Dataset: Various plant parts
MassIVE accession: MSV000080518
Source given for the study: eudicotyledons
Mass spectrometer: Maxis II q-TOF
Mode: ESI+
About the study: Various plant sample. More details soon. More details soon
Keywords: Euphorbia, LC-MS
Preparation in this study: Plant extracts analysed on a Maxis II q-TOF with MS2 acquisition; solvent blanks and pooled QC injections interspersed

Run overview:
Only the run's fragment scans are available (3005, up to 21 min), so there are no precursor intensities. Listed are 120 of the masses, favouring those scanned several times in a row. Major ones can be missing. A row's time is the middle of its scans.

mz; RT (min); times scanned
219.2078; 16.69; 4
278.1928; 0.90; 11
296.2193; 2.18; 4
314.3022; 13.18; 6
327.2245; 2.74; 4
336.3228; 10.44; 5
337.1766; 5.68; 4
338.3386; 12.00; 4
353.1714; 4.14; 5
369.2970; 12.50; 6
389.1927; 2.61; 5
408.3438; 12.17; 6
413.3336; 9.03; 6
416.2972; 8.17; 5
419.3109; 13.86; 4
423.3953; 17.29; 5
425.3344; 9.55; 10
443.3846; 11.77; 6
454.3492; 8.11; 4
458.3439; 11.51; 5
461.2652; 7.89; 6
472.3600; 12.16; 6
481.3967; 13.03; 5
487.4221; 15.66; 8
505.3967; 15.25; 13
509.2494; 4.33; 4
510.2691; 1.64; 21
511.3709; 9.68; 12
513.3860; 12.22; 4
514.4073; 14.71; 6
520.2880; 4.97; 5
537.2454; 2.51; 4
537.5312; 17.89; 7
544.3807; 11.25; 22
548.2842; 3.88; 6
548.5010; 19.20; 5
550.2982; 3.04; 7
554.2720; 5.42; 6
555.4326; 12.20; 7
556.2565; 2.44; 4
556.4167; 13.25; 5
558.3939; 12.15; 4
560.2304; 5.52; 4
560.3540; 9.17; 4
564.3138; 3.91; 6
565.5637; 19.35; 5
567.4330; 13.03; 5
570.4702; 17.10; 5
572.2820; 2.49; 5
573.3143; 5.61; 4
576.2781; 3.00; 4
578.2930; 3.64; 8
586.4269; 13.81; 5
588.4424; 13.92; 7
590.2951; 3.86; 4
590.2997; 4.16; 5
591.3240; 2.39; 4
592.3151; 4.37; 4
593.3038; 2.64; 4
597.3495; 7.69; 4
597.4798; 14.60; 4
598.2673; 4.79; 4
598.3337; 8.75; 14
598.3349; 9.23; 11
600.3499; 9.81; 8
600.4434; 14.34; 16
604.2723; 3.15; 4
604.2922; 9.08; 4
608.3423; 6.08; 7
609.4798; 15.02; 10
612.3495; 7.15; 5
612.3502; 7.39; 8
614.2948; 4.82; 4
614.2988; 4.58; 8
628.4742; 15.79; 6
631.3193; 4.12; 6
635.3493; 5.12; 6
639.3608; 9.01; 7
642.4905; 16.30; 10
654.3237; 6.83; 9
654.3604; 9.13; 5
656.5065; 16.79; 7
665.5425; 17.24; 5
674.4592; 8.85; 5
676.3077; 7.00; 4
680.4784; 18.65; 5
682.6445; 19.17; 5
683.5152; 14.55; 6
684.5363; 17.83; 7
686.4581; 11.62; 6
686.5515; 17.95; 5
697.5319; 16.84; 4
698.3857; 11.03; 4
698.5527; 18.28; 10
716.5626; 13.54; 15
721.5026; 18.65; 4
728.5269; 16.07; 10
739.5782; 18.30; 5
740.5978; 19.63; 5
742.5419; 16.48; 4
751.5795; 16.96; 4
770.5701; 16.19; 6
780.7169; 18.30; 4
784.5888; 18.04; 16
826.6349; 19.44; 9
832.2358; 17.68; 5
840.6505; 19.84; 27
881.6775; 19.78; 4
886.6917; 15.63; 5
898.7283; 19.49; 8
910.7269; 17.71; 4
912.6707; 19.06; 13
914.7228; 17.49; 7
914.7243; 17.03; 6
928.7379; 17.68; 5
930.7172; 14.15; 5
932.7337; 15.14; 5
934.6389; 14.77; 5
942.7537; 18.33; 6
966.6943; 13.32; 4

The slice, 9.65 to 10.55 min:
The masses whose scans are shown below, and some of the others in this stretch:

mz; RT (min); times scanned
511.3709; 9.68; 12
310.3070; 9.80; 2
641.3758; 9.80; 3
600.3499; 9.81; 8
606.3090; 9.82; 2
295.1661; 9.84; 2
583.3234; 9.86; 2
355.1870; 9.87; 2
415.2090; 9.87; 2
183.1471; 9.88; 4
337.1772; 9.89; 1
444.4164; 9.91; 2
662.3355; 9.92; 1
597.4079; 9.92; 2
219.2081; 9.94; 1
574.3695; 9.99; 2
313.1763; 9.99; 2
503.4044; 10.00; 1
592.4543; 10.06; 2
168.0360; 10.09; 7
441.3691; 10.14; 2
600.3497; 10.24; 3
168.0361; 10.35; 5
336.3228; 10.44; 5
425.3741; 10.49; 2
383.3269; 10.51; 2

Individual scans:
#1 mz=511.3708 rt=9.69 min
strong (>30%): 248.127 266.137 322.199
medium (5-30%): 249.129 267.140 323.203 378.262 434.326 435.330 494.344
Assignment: Tentative composition C28H51N2O6+.

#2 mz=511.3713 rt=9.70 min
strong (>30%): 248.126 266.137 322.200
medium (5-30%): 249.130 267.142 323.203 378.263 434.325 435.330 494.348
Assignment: Tentative composition C28H51N2O6+.

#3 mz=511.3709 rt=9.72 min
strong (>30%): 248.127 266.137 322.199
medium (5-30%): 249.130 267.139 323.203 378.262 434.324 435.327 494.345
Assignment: Tentative composition C28H51N2O6+.

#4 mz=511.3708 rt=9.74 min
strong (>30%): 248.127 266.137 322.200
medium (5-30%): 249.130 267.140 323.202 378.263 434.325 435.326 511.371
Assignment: Tentative composition C28H51N2O6+.

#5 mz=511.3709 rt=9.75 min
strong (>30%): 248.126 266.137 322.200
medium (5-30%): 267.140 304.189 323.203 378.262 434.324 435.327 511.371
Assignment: Tentative composition C28H51N2O6+.

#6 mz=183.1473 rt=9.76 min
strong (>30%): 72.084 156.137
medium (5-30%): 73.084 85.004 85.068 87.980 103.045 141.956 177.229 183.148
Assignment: Losses from the precursor: HCN to 156.137. C10H19N2O+; most likely C10H18N2O as [M+H]+. No structure assigned. A better scan would help confirm this.
Candidates, with the chance of each: N-(1-cyano-2-methylpropyl)-3-methylbutanamide, CC(C)CC(=O)NC(C#N)C(C)C as [M+H]+, p=0.07; Valrocemide, CCCC(CCC)C(=O)NCC(N)=O as [M+H-H2O]+, p=0.03; N-(1-cyano-2-methylpropyl)-2,2-dimethylpropanamide, CC(C)C(C#N)NC(=O)C(C)(C)C as [M+H]+, p=0.03; something else, p=0.87

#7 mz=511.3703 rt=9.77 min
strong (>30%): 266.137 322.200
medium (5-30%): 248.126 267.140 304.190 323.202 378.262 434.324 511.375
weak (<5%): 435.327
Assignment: Fragment formulas: 434.324 C26H44NO4+, 322.200 C18H28NO4+, 266.137 C14H20NO4+, 248.126 C14H18NO3+. Tentative composition C28H51N2O6+.

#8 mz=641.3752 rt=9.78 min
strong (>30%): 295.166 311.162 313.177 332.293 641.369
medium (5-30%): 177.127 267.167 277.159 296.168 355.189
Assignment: Tentative composition C36H53N2O8+. This ion alone may not settle the call.

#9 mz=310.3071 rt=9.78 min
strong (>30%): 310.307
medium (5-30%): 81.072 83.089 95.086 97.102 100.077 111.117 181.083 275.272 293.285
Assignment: Losses from the precursor: H2O + NH3 to 275.272. Assigned product ions: 293.285 C20H37O+, 275.272 C20H35+. Tentatively the lipid FA 20:1 amide (C20H39NO, [M+H]+).

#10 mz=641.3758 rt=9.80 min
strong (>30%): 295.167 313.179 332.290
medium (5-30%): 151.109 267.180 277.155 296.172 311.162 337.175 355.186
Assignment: Tentative composition C36H53N2O8+. This ion alone may not settle the call.

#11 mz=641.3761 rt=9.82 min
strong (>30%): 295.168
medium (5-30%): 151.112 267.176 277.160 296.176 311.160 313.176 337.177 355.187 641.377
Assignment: Tentative composition C36H53N2O8+. This ion alone may not settle the call.

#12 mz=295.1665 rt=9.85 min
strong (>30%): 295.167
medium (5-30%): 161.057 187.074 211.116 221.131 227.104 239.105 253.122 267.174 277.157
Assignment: Losses from the precursor: H2O to 277.157, C4H8 to 239.105, C5H8 to 227.104. Tentative composition C20H23O2+. A better scan would help confirm this.

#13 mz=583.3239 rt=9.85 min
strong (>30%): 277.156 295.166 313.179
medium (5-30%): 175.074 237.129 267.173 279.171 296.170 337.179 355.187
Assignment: Tentative composition C34H47O8+.

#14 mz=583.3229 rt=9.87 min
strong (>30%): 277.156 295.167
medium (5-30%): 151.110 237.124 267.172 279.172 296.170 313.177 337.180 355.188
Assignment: Tentative composition C34H47O8+.

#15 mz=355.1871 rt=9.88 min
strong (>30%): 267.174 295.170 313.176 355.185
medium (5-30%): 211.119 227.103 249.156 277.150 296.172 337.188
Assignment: Losses from the precursor: C2H2O to 313.176. Ion formula C22H27O4+; adduct and structure open. A better scan would help confirm this.

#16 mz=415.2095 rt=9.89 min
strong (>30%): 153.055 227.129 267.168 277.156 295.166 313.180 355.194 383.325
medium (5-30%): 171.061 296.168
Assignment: Tentative composition C24H31O6+.

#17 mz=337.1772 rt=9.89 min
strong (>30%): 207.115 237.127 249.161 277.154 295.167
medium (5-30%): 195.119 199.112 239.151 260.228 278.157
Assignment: Losses from the precursor: C2H2O to 295.167, C2H4O2 to 277.154.

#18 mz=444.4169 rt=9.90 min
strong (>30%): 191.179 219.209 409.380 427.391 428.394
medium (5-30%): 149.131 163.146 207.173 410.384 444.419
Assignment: Losses from the precursor: NH3 to 427.391, H2O + NH3 to 409.380. Ion formula C30H54NO+; adduct and structure open. A better scan would help confirm this.
Candidates for C30H50O [M+NH4]+, with the chance of each: beta-amyrin, CC1(C)CCC2(C)CCC3(C)C(=CCC4C5(C)CCC(O)C(C)(C)C5CCC43C)C2C1, p=0.18; CC(C)C1=C2CCC3(C)C(CCC4C5(C)CCC(O)C(C)(C)C5CCC43C)C2(C)CC1, p=0.03; something else, p=0.79

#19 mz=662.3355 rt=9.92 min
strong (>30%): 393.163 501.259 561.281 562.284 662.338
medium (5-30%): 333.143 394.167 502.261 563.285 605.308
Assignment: Candidate ion formulas, none certain: C31H52NO14+, score 0.13.

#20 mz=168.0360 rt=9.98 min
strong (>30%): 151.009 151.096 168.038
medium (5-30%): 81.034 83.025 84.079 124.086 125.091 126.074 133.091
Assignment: Losses from the precursor: NH3 to 151.009.

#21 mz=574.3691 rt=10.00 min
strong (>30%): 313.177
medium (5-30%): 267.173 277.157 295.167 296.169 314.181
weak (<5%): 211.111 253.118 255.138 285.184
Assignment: Fragment formulas: 313.177 C20H25O3+, 295.167 C20H23O2+, 277.157 C20H21O+, 267.173 C19H23O+. C33H52NO7+; most likely C33H48O7 as [M+NH4]+. No structure assigned.

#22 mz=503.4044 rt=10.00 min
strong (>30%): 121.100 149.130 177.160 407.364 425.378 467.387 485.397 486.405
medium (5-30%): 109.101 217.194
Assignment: Losses from the precursor: H2O to 485.397. Fragments: 485.397 C32H53O3+, 467.387 C32H51O2+, 407.364 C30H47+, 121.100 C9H13+. Tentative composition C32H55O4+.

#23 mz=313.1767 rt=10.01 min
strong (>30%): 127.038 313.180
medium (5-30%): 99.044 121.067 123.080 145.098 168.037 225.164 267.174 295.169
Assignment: Ion formula C20H25O3+; adduct and structure open. A better scan would help confirm this.

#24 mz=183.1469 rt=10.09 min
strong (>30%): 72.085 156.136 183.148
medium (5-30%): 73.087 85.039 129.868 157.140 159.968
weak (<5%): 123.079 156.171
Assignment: Losses from the precursor: HCN to 156.136. Tentative composition C10H19N2O+. A better scan would help confirm this.

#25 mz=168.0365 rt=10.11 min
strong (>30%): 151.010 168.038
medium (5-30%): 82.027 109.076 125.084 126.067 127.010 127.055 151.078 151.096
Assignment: Losses from the precursor: NH3 to 151.010. Candidate ion formulas, none certain: C4H7N3NaO3+, score 0.19.

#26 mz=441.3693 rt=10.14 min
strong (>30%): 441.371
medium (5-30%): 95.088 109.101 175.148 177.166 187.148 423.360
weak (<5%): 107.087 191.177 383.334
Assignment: Losses from the precursor: H2O to 423.360. Ion formula C30H49O2+; adduct and structure open. Likely class: Prenol lipids.

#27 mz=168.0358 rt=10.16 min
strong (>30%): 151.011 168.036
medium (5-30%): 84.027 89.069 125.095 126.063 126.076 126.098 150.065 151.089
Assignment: Not annotated.

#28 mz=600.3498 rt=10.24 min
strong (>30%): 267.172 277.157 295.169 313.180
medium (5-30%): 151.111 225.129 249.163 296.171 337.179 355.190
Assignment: Fragments: 313.180 C20H25O3+, 295.169 C20H23O2+, 277.157 C20H21O+, 267.172 C19H23O+. C34H50NO8+; most likely C34H46O8 as [M+NH4]+. No structure assigned. Likely class: Prenol lipids.

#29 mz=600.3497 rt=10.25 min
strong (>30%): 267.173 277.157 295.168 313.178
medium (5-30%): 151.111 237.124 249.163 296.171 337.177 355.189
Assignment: C34H50NO8+; most likely C34H46O8 as [M+NH4]+. No structure assigned. Likely class: Prenol lipids.

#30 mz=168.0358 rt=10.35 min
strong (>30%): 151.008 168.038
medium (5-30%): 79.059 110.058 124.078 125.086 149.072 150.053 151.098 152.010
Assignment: Losses from the precursor: NH3 to 151.008.

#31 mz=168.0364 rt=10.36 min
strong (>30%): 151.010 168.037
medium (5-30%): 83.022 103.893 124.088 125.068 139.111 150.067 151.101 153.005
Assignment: Losses from the precursor: NH3 to 151.010. Tentative composition C4H7N3NaO3+.

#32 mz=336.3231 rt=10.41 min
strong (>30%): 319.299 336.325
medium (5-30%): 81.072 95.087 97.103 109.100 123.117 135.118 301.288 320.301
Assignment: Losses from the precursor: NH3 to 319.299, H2O + NH3 to 301.288. Tentative composition C22H42NO+.

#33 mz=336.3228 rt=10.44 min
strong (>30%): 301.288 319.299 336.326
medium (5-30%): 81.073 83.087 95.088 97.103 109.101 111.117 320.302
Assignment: Tentatively the lipid FA 22:2 amide (C22H41NO, [M+H]+). A better scan would help confirm this.

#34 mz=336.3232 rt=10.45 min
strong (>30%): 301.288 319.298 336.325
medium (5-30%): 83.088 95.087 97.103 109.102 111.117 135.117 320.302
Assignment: Losses from the precursor: NH3 to 319.298, H2O + NH3 to 301.288. Tentative composition C22H42NO+.

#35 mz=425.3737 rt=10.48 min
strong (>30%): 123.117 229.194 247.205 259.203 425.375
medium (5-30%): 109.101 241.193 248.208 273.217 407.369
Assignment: Ion formula C30H49O+; adduct and structure open. A better scan would help confirm this.

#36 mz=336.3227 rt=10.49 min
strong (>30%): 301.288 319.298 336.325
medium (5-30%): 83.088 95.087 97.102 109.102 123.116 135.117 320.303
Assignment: Losses from the precursor: NH3 to 319.298, H2O + NH3 to 301.288. Tentatively the lipid FA 22:2 amide (C22H41NO, [M+H]+).

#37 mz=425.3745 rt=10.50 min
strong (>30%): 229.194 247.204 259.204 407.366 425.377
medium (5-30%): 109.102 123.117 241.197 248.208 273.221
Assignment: Losses from the precursor: H2O to 407.366. Ion formula C30H49O+; adduct and structure open. A better scan would help confirm this.

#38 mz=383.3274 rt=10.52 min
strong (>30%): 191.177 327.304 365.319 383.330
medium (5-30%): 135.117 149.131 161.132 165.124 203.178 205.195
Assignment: Ion formula C27H43O+; adduct and structure open.

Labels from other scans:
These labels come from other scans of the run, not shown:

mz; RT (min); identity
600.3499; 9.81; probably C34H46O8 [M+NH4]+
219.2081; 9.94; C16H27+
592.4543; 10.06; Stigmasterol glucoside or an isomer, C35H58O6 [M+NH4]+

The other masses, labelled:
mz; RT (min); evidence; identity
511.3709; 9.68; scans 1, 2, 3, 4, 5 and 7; tentatively C28H51N2O6+
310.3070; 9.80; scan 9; tentatively FA 20:1 amide, C20H39NO [M+H]+
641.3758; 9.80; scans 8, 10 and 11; tentatively C36H53N2O8+
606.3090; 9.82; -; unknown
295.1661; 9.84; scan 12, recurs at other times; tentatively C20H23O2+ (perhaps background, or a peak's tail)
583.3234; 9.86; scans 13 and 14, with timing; probably [M+H]+ of the molecule that gives 600.3499 (C34H46O8)
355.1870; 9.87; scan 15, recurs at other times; probably C22H27O4+ (perhaps background, or a peak's tail)
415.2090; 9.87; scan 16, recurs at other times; tentatively C24H31O6+ (perhaps background, or a peak's tail)
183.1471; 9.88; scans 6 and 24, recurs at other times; probably C10H18N2O [M+H]+ (perhaps background, or a peak's tail)
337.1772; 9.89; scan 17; unknown
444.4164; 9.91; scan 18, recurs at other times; probably C30H54NO+ (perhaps background, or a peak's tail)
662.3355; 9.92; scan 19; unknown
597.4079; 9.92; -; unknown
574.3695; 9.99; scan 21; probably C33H48O7 [M+NH4]+
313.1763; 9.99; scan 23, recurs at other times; probably C20H25O3+ (perhaps background, or a peak's tail)
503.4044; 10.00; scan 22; tentatively C32H55O4+
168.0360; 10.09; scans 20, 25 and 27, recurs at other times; unknown (perhaps background, or a peak's tail)
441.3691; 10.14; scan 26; C30H49O2+
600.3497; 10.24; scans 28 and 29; probably C34H46O8 [M+NH4]+
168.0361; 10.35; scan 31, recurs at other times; tentatively C4H7N3NaO3+ (perhaps background, or a peak's tail)
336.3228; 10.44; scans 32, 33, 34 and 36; tentatively FA 22:2 amide, C22H41NO [M+H]+, usually a lab contaminant
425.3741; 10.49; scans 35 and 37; probably C30H49O+
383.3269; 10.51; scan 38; C27H43O+

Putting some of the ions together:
- At 9.81 min, 2 masses probably come from one molecule, C34H46O8: 600.3499 [M+NH4]+ and 583.3234 [M+H]+.